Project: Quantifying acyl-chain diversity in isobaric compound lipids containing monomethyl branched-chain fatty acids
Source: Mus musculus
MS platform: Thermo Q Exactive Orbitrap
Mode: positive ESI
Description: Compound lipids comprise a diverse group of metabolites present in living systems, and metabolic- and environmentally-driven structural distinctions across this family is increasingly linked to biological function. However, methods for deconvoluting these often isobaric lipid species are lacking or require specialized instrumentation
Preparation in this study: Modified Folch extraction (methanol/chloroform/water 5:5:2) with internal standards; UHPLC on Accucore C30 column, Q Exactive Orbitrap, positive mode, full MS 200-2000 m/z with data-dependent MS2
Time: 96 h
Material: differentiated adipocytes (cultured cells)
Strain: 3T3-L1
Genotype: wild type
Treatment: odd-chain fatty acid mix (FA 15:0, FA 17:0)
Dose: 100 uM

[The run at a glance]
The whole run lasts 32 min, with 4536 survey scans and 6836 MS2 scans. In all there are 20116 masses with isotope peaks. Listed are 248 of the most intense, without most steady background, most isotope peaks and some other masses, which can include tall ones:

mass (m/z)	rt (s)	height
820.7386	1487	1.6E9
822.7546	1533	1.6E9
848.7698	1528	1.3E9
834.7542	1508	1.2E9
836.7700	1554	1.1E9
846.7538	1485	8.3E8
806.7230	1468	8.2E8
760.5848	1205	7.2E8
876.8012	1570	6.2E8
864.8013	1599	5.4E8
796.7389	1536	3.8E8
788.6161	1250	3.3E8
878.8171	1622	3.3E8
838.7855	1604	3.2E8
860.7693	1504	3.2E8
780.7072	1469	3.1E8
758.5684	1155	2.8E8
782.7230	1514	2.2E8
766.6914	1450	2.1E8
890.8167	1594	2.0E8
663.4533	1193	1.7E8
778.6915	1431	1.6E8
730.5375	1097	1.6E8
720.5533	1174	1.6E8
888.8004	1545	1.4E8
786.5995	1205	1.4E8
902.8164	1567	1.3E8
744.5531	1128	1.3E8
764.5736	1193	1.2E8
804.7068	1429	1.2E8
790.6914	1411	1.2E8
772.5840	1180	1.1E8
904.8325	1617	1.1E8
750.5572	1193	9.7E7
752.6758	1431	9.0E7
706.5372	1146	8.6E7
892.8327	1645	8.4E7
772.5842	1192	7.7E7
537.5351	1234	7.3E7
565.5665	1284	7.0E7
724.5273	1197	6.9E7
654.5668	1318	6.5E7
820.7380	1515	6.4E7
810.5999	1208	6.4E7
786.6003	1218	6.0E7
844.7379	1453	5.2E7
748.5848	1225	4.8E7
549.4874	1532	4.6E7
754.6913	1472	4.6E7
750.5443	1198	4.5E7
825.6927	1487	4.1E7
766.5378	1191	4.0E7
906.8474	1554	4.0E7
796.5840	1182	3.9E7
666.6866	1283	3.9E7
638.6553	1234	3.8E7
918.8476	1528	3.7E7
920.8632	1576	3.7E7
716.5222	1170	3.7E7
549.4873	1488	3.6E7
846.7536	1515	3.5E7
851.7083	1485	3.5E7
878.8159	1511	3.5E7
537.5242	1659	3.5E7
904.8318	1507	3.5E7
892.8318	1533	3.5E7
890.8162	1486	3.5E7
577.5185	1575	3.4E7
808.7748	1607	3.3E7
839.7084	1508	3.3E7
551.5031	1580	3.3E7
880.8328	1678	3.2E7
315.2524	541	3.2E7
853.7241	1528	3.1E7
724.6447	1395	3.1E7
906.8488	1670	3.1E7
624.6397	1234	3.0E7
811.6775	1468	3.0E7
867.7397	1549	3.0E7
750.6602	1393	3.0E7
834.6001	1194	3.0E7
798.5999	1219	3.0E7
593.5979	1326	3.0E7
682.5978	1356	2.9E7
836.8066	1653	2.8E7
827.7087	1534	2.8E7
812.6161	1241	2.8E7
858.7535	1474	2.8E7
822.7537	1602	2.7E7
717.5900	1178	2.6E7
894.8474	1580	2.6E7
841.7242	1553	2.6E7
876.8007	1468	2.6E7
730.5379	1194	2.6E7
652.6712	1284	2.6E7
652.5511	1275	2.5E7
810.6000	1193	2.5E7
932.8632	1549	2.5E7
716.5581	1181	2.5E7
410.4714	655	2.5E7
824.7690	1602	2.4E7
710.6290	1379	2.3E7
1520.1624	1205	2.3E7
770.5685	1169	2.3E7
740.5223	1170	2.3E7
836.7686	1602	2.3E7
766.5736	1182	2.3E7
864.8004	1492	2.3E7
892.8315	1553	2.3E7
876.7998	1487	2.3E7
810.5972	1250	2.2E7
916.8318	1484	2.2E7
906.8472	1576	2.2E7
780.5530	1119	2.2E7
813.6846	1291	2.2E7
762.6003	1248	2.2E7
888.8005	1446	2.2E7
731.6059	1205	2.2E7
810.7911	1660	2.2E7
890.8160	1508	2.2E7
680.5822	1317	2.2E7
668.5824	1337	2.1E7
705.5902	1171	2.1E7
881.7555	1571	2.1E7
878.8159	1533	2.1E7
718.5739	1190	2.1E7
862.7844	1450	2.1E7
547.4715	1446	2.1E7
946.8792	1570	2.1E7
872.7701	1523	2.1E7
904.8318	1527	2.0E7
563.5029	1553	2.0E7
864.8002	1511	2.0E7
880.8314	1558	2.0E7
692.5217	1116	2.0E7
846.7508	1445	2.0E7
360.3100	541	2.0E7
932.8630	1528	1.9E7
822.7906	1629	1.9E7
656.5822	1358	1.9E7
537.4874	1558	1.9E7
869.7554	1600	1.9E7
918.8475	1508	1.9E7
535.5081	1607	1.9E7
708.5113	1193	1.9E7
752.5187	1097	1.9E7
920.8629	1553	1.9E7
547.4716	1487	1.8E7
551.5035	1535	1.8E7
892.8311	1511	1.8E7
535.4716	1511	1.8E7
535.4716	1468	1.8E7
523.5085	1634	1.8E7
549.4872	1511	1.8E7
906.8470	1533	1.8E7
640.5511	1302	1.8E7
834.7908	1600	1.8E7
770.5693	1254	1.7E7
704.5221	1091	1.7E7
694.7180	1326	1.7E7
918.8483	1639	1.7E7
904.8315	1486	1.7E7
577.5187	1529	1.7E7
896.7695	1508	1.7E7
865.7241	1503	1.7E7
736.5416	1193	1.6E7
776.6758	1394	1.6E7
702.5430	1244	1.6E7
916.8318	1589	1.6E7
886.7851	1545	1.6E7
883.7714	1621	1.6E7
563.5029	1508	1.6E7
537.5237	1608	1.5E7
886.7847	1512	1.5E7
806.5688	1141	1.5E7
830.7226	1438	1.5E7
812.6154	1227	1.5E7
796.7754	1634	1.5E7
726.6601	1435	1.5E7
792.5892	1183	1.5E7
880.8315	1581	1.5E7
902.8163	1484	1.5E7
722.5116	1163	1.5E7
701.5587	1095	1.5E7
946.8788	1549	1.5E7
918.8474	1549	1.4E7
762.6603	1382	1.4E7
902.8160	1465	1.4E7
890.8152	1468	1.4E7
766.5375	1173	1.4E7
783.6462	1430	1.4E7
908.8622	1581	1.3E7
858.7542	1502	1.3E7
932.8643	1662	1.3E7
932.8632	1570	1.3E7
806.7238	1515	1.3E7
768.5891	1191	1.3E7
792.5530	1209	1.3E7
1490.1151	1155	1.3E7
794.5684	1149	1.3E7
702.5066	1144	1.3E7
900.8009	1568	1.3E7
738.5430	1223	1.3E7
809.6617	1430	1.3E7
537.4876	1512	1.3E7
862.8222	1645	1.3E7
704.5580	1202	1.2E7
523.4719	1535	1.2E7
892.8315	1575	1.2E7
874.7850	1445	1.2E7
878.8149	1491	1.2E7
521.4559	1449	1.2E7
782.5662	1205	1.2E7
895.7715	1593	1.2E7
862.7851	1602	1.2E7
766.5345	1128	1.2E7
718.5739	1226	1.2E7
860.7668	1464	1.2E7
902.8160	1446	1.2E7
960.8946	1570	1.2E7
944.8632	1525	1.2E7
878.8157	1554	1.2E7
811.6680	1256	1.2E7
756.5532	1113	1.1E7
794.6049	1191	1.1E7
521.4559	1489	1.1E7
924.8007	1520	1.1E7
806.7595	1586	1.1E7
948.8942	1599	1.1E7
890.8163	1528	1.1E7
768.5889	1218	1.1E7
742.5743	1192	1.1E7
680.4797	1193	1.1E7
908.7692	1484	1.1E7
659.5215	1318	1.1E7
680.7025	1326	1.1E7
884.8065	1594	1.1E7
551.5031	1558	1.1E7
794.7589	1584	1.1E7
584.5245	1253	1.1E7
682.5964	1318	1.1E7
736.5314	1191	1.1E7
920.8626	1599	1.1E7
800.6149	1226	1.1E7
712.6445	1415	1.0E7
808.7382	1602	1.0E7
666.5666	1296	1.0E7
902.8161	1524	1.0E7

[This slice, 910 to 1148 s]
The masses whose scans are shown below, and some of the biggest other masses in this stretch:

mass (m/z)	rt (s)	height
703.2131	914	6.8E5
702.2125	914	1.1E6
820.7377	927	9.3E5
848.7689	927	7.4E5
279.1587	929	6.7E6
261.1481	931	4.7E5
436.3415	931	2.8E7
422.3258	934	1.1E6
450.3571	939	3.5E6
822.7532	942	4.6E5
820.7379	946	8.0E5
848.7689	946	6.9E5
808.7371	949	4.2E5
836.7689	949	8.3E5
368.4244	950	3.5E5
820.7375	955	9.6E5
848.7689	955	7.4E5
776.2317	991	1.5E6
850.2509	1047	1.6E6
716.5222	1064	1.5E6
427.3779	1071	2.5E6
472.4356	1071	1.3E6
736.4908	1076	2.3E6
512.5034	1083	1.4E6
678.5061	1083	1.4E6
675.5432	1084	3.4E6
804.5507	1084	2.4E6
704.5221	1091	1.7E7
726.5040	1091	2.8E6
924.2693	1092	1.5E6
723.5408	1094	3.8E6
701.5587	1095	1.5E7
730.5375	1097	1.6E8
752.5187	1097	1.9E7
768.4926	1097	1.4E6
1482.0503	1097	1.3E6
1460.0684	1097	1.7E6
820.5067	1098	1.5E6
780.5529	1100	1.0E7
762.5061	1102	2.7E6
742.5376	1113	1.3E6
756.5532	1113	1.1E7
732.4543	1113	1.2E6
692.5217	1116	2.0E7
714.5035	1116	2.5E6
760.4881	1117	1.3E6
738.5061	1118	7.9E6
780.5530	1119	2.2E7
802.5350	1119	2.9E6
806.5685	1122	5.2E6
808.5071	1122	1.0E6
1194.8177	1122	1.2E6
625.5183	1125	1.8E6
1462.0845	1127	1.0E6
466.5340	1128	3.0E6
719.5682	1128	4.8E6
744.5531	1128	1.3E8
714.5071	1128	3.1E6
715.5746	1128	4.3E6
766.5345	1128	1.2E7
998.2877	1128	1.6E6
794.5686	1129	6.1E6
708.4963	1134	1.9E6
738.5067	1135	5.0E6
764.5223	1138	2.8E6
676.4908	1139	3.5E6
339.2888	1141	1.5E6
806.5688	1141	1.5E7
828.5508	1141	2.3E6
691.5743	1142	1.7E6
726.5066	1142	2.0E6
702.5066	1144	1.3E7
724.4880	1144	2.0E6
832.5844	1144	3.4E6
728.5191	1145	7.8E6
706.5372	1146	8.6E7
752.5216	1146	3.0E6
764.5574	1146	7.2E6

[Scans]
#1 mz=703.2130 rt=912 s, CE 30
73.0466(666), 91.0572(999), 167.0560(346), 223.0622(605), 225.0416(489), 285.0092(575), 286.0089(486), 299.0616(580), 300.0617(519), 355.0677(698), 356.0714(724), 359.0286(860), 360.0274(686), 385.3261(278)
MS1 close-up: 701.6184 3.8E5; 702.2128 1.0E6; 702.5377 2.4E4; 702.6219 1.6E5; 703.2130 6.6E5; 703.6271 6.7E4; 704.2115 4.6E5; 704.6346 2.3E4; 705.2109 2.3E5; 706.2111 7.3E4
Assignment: Reads as siloxane background ion. Confidence 0.95.

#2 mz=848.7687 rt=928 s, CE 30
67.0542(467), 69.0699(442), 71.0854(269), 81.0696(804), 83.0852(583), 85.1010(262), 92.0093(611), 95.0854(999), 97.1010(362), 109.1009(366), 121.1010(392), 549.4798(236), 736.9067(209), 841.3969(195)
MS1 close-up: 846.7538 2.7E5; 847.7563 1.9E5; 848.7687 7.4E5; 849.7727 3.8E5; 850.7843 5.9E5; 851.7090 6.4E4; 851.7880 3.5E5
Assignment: C53H102NO6+; most likely C53H98O6 as [M+NH4]+. No structure assigned. Confidence 0.97. Class: Glycerolipids.
Peak formulas, by exact mass: m/z 67.0542 C5H7+; m/z 69.0699 C5H9+; m/z 71.0854 C5H11+; m/z 81.0696 C6H9+; m/z 83.0852 C6H11+; m/z 85.1010 C6H13+; m/z 95.0854 C7H11+; m/z 97.1010 C7H13+; m/z 109.1009 C8H13+; m/z 121.1010 C9H13+

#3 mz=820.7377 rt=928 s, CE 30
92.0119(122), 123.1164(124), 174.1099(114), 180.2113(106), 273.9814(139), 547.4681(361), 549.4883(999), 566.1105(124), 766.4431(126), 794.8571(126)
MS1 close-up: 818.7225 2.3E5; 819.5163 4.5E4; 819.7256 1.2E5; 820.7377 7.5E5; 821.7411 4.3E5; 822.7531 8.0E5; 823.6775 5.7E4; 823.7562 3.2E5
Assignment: triacylglycerol; TG 48:2; C51H94O6; [M+NH4]+. Only the total of carbons and double bonds is known.
Peak formulas, by exact mass: m/z 123.1164 C9H15+; m/z 549.4883 C35H65O4+

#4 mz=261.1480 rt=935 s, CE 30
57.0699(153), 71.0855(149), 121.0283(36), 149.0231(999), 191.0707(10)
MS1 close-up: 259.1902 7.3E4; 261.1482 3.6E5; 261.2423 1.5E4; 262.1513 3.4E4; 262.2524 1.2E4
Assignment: The ion is C16H21O3+. Confidence 1.00. Class: Benzene and substituted derivatives.
Peak formulas, by exact mass: m/z 57.0699 C4H9+; m/z 71.0855 C5H11+ loss of C11H10O3; m/z 149.0231 C8H5O3+ loss of C8H16

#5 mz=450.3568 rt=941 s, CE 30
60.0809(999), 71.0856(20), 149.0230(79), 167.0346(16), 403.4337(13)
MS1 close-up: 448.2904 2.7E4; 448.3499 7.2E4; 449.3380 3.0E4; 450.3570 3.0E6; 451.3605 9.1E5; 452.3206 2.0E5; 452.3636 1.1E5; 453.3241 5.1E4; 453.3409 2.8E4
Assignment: The ion is C27H48NO4+. Confidence 0.97.
Peak formulas, by exact mass: m/z 60.0809 C3H10N+; m/z 149.0230 C8H5O3+

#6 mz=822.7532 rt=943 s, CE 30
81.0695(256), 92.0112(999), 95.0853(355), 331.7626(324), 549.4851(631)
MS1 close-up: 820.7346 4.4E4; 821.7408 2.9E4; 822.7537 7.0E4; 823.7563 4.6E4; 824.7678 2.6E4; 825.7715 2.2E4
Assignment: The ion is C51H100NO6+.

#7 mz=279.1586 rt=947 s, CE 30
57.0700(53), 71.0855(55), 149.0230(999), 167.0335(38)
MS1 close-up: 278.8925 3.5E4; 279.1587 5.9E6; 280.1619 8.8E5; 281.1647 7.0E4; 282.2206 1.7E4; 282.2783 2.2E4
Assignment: Tentatively MEHP, CCCCC(CC)COC(=O)c1ccccc1C(=O)O (C16H22O4, [M+H]+). Confidence 0.66. Class: Benzene and substituted derivatives.
Candidates for C16H22O4 [M+H]+, with the chance of each: MEHP, CCCCC(CC)COC(=O)c1ccccc1C(=O)O: 0.66; Octyl hydrogen phthalate, CCCCCCCCOC(=O)c1ccccc1C(=O)O: 0.04; not listed: 0.30
Peak formulas, by exact mass: m/z 57.0700 C4H9+; m/z 71.0855 C5H11+; m/z 149.0230 C8H5O3+ loss of C8H18O

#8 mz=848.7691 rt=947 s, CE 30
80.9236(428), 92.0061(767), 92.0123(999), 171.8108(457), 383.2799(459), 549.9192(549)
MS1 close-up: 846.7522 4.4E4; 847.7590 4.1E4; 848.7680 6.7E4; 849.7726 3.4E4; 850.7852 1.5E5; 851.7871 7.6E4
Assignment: Tentative composition C53H102NO6+. Some main peaks are unassigned, so the spectrum may be mixed.

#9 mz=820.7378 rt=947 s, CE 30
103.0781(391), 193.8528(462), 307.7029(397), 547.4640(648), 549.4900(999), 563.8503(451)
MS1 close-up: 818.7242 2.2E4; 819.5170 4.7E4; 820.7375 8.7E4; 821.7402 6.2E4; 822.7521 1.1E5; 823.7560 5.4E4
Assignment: Tentative composition C51H98NO6+. Some main peaks are unassigned, so the spectrum may be mixed.

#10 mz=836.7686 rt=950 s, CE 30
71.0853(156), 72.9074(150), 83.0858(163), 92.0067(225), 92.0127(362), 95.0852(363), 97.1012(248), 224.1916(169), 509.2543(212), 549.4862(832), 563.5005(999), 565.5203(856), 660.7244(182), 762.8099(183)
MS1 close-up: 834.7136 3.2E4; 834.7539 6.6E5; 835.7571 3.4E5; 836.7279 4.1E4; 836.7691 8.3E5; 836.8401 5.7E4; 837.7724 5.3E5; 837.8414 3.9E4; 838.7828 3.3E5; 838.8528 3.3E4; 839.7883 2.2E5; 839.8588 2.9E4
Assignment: The ion is C52H102NO6+. Confidence 1.00. Class: Glycerolipids.
Peak formulas, by exact mass: m/z 71.0853 C5H11+; m/z 83.0858 C6H11+; m/z 95.0852 C7H11+; m/z 97.1012 C7H13+; m/z 549.4862 C35H65O4+; m/z 563.5005 C36H67O4+

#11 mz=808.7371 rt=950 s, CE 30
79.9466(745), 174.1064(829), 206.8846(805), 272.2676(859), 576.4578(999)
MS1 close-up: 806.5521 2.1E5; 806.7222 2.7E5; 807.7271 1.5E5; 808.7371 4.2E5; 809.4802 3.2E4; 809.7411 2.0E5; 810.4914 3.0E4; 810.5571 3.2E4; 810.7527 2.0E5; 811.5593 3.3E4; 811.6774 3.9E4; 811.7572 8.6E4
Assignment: Tentative composition C50H98NO6+. A better scan would help confirm this. Some main peaks are unassigned, so the spectrum may be mixed.

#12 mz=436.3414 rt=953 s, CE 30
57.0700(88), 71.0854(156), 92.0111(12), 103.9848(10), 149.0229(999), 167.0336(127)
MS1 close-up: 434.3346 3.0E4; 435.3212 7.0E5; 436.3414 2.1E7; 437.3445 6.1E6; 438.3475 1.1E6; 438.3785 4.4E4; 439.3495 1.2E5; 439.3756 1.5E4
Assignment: C26H46NO4+; most likely C26H42O4 as [M+NH4]+. No structure assigned. Confidence 0.93.
Candidates for C26H42O4 [M+NH4]+, with the chance of each: Dinonyl phthalate, CCCCCCCCCOC(=O)c1ccccc1C(=O)OCCCCCCCCC: 0.11; Octyl decyl phthalate, CCCCCCCCCCOC(=O)c1ccccc1C(=O)OCCCCCCCC: 0.05; 1-O-heptyl 2-O-undecyl benzene-1,2-dicarboxylate, CCCCCCCCCCCOC(=O)c1ccccc1C(=O)OCCCCCCC: 0.04; bis(2-ethylheptyl) benzene-1,2-dicarboxylate, CCCCCC(CC)COC(=O)c1ccccc1C(=O)OCC(CC)CCCCC: 0.03; not listed: 0.77
Peak formulas, by exact mass: m/z 57.0700 C4H9+; m/z 71.0854 C5H11+; m/z 149.0229 C8H5O3+; m/z 167.0336 C8H7O4+

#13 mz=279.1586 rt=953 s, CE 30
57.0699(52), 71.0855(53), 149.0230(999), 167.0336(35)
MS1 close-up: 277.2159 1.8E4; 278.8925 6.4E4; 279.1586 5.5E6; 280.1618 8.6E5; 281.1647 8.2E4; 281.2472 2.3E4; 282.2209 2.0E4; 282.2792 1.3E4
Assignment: Tentatively MEHP, CCCCC(CC)COC(=O)c1ccccc1C(=O)O (C16H22O4, [M+H]+). Confidence 0.66. Class: Benzene and substituted derivatives.
Candidates for C16H22O4 [M+H]+, with the chance of each: MEHP, CCCCC(CC)COC(=O)c1ccccc1C(=O)O: 0.66; Octyl hydrogen phthalate, CCCCCCCCOC(=O)c1ccccc1C(=O)O: 0.04; not listed: 0.30
Peak formulas, by exact mass: m/z 57.0699 C4H9+; m/z 71.0855 C5H11+; m/z 149.0230 C8H5O3+ loss of C8H18O

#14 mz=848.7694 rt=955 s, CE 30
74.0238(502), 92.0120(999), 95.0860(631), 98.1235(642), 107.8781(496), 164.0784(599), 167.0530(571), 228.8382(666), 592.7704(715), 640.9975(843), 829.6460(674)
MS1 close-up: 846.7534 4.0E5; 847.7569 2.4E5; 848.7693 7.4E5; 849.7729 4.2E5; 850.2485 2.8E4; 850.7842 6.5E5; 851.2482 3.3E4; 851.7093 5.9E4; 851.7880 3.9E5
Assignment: The ion is C53H102NO6+. A better scan would help confirm this. Some main peaks are unassigned, so the spectrum may be mixed.

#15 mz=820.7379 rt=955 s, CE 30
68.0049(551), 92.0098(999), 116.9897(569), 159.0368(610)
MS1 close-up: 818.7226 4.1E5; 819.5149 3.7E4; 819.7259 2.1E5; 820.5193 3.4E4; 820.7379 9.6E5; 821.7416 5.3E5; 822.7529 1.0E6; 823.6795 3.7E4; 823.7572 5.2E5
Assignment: The ion is C51H98NO6+. A better scan would help confirm this. Some main peaks are unassigned, so the spectrum may be mixed.

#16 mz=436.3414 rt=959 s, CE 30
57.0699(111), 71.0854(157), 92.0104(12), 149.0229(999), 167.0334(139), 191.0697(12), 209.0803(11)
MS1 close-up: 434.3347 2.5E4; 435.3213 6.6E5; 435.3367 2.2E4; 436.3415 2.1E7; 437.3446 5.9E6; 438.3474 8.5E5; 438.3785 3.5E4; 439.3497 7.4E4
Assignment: C26H46NO4+; most likely C26H42O4 as [M+NH4]+. No structure assigned. Confidence 0.93.
Candidates for C26H42O4 [M+NH4]+, with the chance of each: Dinonyl phthalate, CCCCCCCCCOC(=O)c1ccccc1C(=O)OCCCCCCCCC: 0.11; Octyl decyl phthalate, CCCCCCCCCCOC(=O)c1ccccc1C(=O)OCCCCCCCC: 0.05; 1-O-heptyl 2-O-undecyl benzene-1,2-dicarboxylate, CCCCCCCCCCCOC(=O)c1ccccc1C(=O)OCCCCCCC: 0.04; bis(2-ethylheptyl) benzene-1,2-dicarboxylate, CCCCCC(CC)COC(=O)c1ccccc1C(=O)OCC(CC)CCCCC: 0.03; not listed: 0.77
Peak formulas, by exact mass: m/z 57.0699 C4H9+; m/z 71.0854 C5H11+; m/z 149.0229 C8H5O3+; m/z 167.0334 C8H7O4+

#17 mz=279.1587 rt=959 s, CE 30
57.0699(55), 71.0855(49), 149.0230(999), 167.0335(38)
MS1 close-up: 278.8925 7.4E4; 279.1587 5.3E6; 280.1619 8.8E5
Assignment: Tentatively MEHP, CCCCC(CC)COC(=O)c1ccccc1C(=O)O (C16H22O4, [M+H]+). Confidence 0.66. Class: Benzene and substituted derivatives.
Candidates for C16H22O4 [M+H]+, with the chance of each: MEHP, CCCCC(CC)COC(=O)c1ccccc1C(=O)O: 0.66; Octyl hydrogen phthalate, CCCCCCCCOC(=O)c1ccccc1C(=O)O: 0.04; not listed: 0.30
Peak formulas, by exact mass: m/z 57.0699 C4H9+; m/z 71.0855 C5H11+; m/z 149.0230 C8H5O3+ loss of C8H18O

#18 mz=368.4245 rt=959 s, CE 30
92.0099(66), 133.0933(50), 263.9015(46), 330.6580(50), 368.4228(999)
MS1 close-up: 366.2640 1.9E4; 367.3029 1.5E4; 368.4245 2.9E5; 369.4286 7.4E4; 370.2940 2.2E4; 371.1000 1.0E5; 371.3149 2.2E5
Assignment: Tentative composition C25H54N+.

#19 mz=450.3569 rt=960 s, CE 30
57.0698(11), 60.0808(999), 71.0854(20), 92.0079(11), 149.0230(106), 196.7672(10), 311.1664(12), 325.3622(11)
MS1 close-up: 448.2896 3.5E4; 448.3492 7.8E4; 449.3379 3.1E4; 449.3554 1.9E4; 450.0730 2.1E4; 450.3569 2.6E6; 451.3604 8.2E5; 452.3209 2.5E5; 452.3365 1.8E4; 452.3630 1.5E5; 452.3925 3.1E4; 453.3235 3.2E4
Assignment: Tentative composition C27H48NO4+. A better scan would help confirm this. Confidence 0.90.
Peak formulas, by exact mass: m/z 60.0808 C3H10N+; m/z 149.0230 C8H5O3+

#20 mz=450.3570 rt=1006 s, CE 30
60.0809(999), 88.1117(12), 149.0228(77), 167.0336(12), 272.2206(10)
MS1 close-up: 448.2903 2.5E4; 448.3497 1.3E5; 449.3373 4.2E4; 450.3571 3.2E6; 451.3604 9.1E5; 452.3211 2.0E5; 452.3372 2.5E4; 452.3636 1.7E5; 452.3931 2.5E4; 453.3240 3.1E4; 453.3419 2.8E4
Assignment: The ion is C27H48NO4+. Confidence 0.97.
Peak formulas, by exact mass: m/z 60.0809 C3H10N+; m/z 149.0228 C8H5O3+

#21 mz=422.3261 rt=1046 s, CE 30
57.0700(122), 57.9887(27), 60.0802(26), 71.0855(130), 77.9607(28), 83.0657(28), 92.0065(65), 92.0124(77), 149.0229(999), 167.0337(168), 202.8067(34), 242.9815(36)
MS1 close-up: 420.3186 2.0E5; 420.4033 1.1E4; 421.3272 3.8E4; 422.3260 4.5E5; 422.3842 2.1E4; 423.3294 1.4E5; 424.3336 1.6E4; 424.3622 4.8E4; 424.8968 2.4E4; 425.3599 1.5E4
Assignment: C25H44NO4+; most likely C25H40O4 as [M+NH4]+. No structure assigned. Confidence 0.93. Class: Benzene and substituted derivatives.
Peak formulas, by exact mass: m/z 57.0700 C4H9+; m/z 71.0855 C5H11+; m/z 149.0229 C8H5O3+; m/z 167.0337 C8H7O4+

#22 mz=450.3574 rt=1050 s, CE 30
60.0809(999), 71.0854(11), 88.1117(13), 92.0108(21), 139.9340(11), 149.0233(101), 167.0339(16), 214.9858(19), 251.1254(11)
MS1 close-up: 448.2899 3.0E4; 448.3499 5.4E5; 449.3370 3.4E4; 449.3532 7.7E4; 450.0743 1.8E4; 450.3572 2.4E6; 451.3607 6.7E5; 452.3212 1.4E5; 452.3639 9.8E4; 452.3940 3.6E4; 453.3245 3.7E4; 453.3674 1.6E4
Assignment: The ion is C27H48NO4+. Confidence 0.97.
Peak formulas, by exact mass: m/z 60.0809 C3H10N+; m/z 149.0233 C8H5O3+

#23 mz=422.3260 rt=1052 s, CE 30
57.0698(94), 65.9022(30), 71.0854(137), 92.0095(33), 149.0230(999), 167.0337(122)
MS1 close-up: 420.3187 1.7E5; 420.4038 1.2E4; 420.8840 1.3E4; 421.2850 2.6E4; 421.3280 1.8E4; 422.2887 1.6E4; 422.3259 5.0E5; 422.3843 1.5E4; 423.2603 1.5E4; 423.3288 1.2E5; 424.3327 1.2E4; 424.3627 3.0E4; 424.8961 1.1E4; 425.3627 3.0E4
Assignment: C25H44NO4+; most likely C25H40O4 as [M+NH4]+. No structure assigned. Confidence 0.94. Class: Benzene and substituted derivatives.
Peak formulas, by exact mass: m/z 57.0698 C4H9+; m/z 71.0854 C5H11+; m/z 149.0230 C8H5O3+; m/z 167.0337 C8H7O4+

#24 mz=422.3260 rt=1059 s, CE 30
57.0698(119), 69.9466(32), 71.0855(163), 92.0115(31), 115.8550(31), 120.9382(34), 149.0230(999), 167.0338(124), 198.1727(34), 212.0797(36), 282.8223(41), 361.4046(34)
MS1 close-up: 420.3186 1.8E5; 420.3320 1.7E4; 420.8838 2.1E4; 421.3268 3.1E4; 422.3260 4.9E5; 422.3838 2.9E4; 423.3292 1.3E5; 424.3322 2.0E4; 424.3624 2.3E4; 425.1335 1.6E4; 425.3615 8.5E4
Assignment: C25H44NO4+; most likely C25H40O4 as [M+NH4]+. No structure assigned. Confidence 0.93.
Peak formulas, by exact mass: m/z 57.0698 C4H9+; m/z 71.0855 C5H11+; m/z 149.0230 C8H5O3+; m/z 167.0338 C8H7O4+

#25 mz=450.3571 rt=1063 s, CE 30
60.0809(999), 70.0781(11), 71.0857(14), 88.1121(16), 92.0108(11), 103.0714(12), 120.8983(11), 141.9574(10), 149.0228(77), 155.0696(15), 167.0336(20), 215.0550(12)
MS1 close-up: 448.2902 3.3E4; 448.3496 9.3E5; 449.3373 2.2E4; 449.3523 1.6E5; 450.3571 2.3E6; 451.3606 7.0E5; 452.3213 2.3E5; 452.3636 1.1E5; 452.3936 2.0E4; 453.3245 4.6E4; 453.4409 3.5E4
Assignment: The ion is C27H48NO4+. Confidence 0.97.
Peak formulas, by exact mass: m/z 60.0809 C3H10N+; m/z 149.0228 C8H5O3+

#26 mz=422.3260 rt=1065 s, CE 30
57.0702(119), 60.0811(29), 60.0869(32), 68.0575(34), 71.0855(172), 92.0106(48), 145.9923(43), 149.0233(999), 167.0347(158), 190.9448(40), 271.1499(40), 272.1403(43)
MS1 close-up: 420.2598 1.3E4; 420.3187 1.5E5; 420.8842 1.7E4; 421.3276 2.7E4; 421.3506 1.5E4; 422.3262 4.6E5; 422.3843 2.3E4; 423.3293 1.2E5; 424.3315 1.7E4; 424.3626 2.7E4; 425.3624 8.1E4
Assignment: C25H44NO4+; most likely C25H40O4 as [M+NH4]+. No structure assigned. Confidence 0.93. Class: Benzene and substituted derivatives.
Peak formulas, by exact mass: m/z 57.0702 C4H9+; m/z 71.0855 C5H11+; m/z 149.0233 C8H5O3+

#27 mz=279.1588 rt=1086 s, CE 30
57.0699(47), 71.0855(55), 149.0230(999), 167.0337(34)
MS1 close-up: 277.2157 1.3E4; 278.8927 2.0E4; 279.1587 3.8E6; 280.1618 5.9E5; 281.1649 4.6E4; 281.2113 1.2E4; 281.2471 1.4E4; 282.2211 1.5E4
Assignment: Tentatively MEHP, CCCCC(CC)COC(=O)c1ccccc1C(=O)O (C16H22O4, [M+H]+). Confidence 0.66. Class: Benzene and substituted derivatives.
Candidates for C16H22O4 [M+H]+, with the chance of each: MEHP, CCCCC(CC)COC(=O)c1ccccc1C(=O)O: 0.66; Octyl hydrogen phthalate, CCCCCCCCOC(=O)c1ccccc1C(=O)O: 0.04; not listed: 0.30
Peak formulas, by exact mass: m/z 57.0699 C4H9+; m/z 71.0855 C5H11+; m/z 149.0230 C8H5O3+ loss of C8H18O

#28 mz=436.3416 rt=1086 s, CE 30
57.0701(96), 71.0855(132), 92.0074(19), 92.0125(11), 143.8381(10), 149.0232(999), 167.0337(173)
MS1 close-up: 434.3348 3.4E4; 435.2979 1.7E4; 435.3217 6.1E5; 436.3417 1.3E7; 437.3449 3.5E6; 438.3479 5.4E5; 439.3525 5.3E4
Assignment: C26H46NO4+; most likely C26H42O4 as [M+NH4]+. No structure assigned. Confidence 0.93. Class: Benzene and substituted derivatives.
Candidates for C26H42O4 [M+NH4]+, with the chance of each: Dinonyl phthalate, CCCCCCCCCOC(=O)c1ccccc1C(=O)OCCCCCCCCC: 0.11; Octyl decyl phthalate, CCCCCCCCCCOC(=O)c1ccccc1C(=O)OCCCCCCCC: 0.05; 1-O-heptyl 2-O-undecyl benzene-1,2-dicarboxylate, CCCCCCCCCCCOC(=O)c1ccccc1C(=O)OCCCCCCC: 0.04; bis(2-ethylheptyl) benzene-1,2-dicarboxylate, CCCCCC(CC)COC(=O)c1ccccc1C(=O)OCC(CC)CCCCC: 0.03; not listed: 0.77
Peak formulas, by exact mass: m/z 57.0701 C4H9+; m/z 71.0855 C5H11+; m/z 149.0232 C8H5O3+; m/z 167.0337 C8H7O4+

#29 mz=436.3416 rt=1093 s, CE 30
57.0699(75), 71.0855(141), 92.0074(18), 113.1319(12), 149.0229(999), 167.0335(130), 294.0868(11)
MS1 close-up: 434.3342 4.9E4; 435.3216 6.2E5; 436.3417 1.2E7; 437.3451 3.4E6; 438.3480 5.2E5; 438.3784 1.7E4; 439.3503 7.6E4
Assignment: C26H46NO4+; most likely C26H42O4 as [M+NH4]+. No structure assigned. Confidence 0.93. Class: Benzene and substituted derivatives.
Candidates for C26H42O4 [M+NH4]+, with the chance of each: Dinonyl phthalate, CCCCCCCCCOC(=O)c1ccccc1C(=O)OCCCCCCCCC: 0.11; Octyl decyl phthalate, CCCCCCCCCCOC(=O)c1ccccc1C(=O)OCCCCCCCC: 0.05; 1-O-heptyl 2-O-undecyl benzene-1,2-dicarboxylate, CCCCCCCCCCCOC(=O)c1ccccc1C(=O)OCCCCCCC: 0.04; bis(2-ethylheptyl) benzene-1,2-dicarboxylate, CCCCCC(CC)COC(=O)c1ccccc1C(=O)OCC(CC)CCCCC: 0.03; not listed: 0.77
Peak formulas, by exact mass: m/z 57.0699 C4H9+; m/z 71.0855 C5H11+; m/z 149.0229 C8H5O3+; m/z 167.0335 C8H7O4+

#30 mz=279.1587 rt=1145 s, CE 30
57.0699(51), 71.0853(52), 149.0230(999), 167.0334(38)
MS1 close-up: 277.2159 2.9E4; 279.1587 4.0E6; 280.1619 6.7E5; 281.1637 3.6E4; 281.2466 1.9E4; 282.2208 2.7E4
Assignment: Tentatively MEHP, CCCCC(CC)COC(=O)c1ccccc1C(=O)O (C16H22O4, [M+H]+). Confidence 0.66. Class: Benzene and substituted derivatives.
Candidates for C16H22O4 [M+H]+, with the chance of each: MEHP, CCCCC(CC)COC(=O)c1ccccc1C(=O)O: 0.66; Octyl hydrogen phthalate, CCCCCCCCOC(=O)c1ccccc1C(=O)O: 0.04; not listed: 0.30
Peak formulas, by exact mass: m/z 57.0699 C4H9+; m/z 71.0853 C5H11+; m/z 149.0230 C8H5O3+ loss of C8H18O

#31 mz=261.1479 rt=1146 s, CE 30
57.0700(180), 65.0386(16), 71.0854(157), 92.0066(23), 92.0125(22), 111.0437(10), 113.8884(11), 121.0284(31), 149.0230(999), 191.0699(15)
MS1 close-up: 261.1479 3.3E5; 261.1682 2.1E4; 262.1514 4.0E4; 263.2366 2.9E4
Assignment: The ion is C16H21O3+. Confidence 1.00. Class: Benzene and substituted derivatives.
Peak formulas, by exact mass: m/z 57.0700 C4H9+; m/z 71.0854 C5H11+ loss of C11H10O3; m/z 149.0230 C8H5O3+ loss of C8H16

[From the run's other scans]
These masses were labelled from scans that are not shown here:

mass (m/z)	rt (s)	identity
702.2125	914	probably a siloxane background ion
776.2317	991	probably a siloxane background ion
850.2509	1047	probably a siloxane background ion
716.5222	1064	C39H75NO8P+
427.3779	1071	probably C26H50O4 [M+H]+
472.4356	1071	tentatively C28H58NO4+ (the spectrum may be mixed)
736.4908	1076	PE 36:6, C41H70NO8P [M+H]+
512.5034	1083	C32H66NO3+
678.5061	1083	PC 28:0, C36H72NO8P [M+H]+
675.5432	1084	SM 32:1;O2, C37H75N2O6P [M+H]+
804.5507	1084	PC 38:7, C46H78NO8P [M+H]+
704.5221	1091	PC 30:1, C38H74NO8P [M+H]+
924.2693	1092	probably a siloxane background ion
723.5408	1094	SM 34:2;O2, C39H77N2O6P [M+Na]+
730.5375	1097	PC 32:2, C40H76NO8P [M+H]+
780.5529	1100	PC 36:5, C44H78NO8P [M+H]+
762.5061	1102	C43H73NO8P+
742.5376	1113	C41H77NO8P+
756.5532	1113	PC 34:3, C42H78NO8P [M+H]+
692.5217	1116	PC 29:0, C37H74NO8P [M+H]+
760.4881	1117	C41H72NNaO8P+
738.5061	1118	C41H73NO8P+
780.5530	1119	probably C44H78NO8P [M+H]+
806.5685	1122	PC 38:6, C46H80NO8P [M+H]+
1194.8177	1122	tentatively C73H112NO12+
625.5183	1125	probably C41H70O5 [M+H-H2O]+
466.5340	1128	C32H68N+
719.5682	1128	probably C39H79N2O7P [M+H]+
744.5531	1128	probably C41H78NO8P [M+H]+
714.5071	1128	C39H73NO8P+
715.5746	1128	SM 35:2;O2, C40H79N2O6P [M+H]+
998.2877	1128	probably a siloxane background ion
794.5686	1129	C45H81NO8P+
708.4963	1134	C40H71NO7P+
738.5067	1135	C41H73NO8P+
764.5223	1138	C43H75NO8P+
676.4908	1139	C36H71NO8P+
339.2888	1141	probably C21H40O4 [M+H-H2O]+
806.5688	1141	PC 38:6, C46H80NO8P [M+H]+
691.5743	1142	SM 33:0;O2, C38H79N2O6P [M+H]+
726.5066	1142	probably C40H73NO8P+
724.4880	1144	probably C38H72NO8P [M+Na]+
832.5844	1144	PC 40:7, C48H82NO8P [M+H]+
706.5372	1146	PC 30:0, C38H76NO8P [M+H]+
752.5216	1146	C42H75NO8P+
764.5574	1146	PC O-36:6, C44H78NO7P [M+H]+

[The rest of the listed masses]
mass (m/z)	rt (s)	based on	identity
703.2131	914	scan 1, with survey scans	probably an isotope peak of 702.2125
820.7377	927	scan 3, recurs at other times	TG 48:2, C51H94O6 [M+NH4]+ (perhaps background, or a peak's tail)
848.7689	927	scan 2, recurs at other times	probably C53H98O6 [M+NH4]+ (perhaps background, or a peak's tail)
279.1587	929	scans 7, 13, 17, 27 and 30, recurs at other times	tentatively MEHP, C16H22O4 [M+H]+, usually a lab contaminant (perhaps background, or a peak's tail)
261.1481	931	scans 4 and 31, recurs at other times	C16H21O3+ (perhaps background, or a peak's tail)
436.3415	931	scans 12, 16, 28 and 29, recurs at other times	probably C26H42O4 [M+NH4]+ (perhaps background, or a peak's tail)
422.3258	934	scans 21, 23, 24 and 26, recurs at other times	probably C25H40O4 [M+NH4]+ (perhaps background, or a peak's tail)
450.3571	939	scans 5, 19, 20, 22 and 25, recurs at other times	C27H48NO4+ (perhaps background, or a peak's tail)
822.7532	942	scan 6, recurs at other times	probably C51H100NO6+ (perhaps background, or a peak's tail)
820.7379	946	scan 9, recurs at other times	tentatively C51H98NO6+ (the spectrum may be mixed) (perhaps background, or a peak's tail)
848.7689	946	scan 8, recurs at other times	tentatively C53H102NO6+ (the spectrum may be mixed) (perhaps background, or a peak's tail)
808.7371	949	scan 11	tentatively C50H98NO6+ (the spectrum may be mixed)
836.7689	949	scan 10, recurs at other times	C52H102NO6+ (perhaps background, or a peak's tail)
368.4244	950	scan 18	tentatively C25H54N+
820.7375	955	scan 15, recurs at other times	probably C51H98NO6+ (the spectrum may be mixed) (perhaps background, or a peak's tail)
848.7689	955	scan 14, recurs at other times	probably C53H102NO6+ (the spectrum may be mixed) (perhaps background, or a peak's tail)
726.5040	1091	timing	probably [M+Na]+ of the molecule that gives 704.5221 (PC 30:1)
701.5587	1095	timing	probably [M+H]+ of the molecule that gives 723.5408 (SM 34:2;O2)
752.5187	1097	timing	probably [M+Na]+ of the molecule that gives 730.5375 (PC 32:2)
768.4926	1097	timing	probably [M+K]+ of the molecule that gives 730.5375 (PC 32:2)
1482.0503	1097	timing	probably [2M+Na]+ of the molecule that gives 730.5375 (PC 32:2)
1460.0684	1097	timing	probably [2M+H]+ of the molecule that gives 730.5375 (PC 32:2)
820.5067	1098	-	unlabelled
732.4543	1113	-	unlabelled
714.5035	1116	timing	probably [M+Na]+ of the molecule that gives 692.5217 (PC 29:0)
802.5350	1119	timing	probably [M+Na]+ of the molecule that gives 780.5530 (C44H78NO8P)
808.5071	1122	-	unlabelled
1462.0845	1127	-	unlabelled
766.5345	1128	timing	probably [M+Na]+ of the molecule that gives 744.5531 (C41H78NO8P)
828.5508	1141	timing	probably [M+Na]+ of the molecule that gives 806.5688 (PC 38:6)
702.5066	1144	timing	probably [M+H]+ of the molecule that gives 724.4880 (C38H72NO8P)
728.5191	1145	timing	probably [M+Na]+ of the molecule that gives 706.5372 (PC 30:0)

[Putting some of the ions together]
- At 1091 s, 2 masses probably come from one molecule, PC 30:1 (C38H74NO8P): 704.5221 [M+H]+ and 726.5040 [M+Na]+.
- At 1094 s, 2 masses probably come from one molecule, SM 34:2;O2 (C39H77N2O6P): 723.5408 [M+Na]+ and 701.5587 [M+H]+.
- At 1097 s, 5 masses probably come from one molecule, PC 32:2 (C40H76NO8P): 730.5375 [M+H]+, 752.5187 [M+Na]+, 768.4926 [M+K]+, 1460.0684 [2M+H]+ and 1482.0503 [2M+Na]+.
- At 1116 s, 2 masses probably come from one molecule, PC 29:0 (C37H74NO8P): 692.5217 [M+H]+ and 714.5035 [M+Na]+.
- At 1119 s, 2 masses probably come from one molecule, C44H78NO8P: 780.5530 [M+H]+ and 802.5350 [M+Na]+.
- At 1128 s, 2 masses probably come from one molecule, C41H78NO8P: 744.5531 [M+H]+ and 766.5345 [M+Na]+.
- At 1141 s, 2 masses probably come from one molecule, PC 38:6 (C46H80NO8P): 806.5688 [M+H]+ and 828.5508 [M+Na]+.
- At 1144 s, 2 masses probably come from one molecule, C38H72NO8P: 724.4880 [M+Na]+ and 702.5066 [M+H]+.
- At 1146 s, 2 masses probably come from one molecule, PC 30:0 (C38H76NO8P): 706.5372 [M+H]+ and 728.5191 [M+Na]+.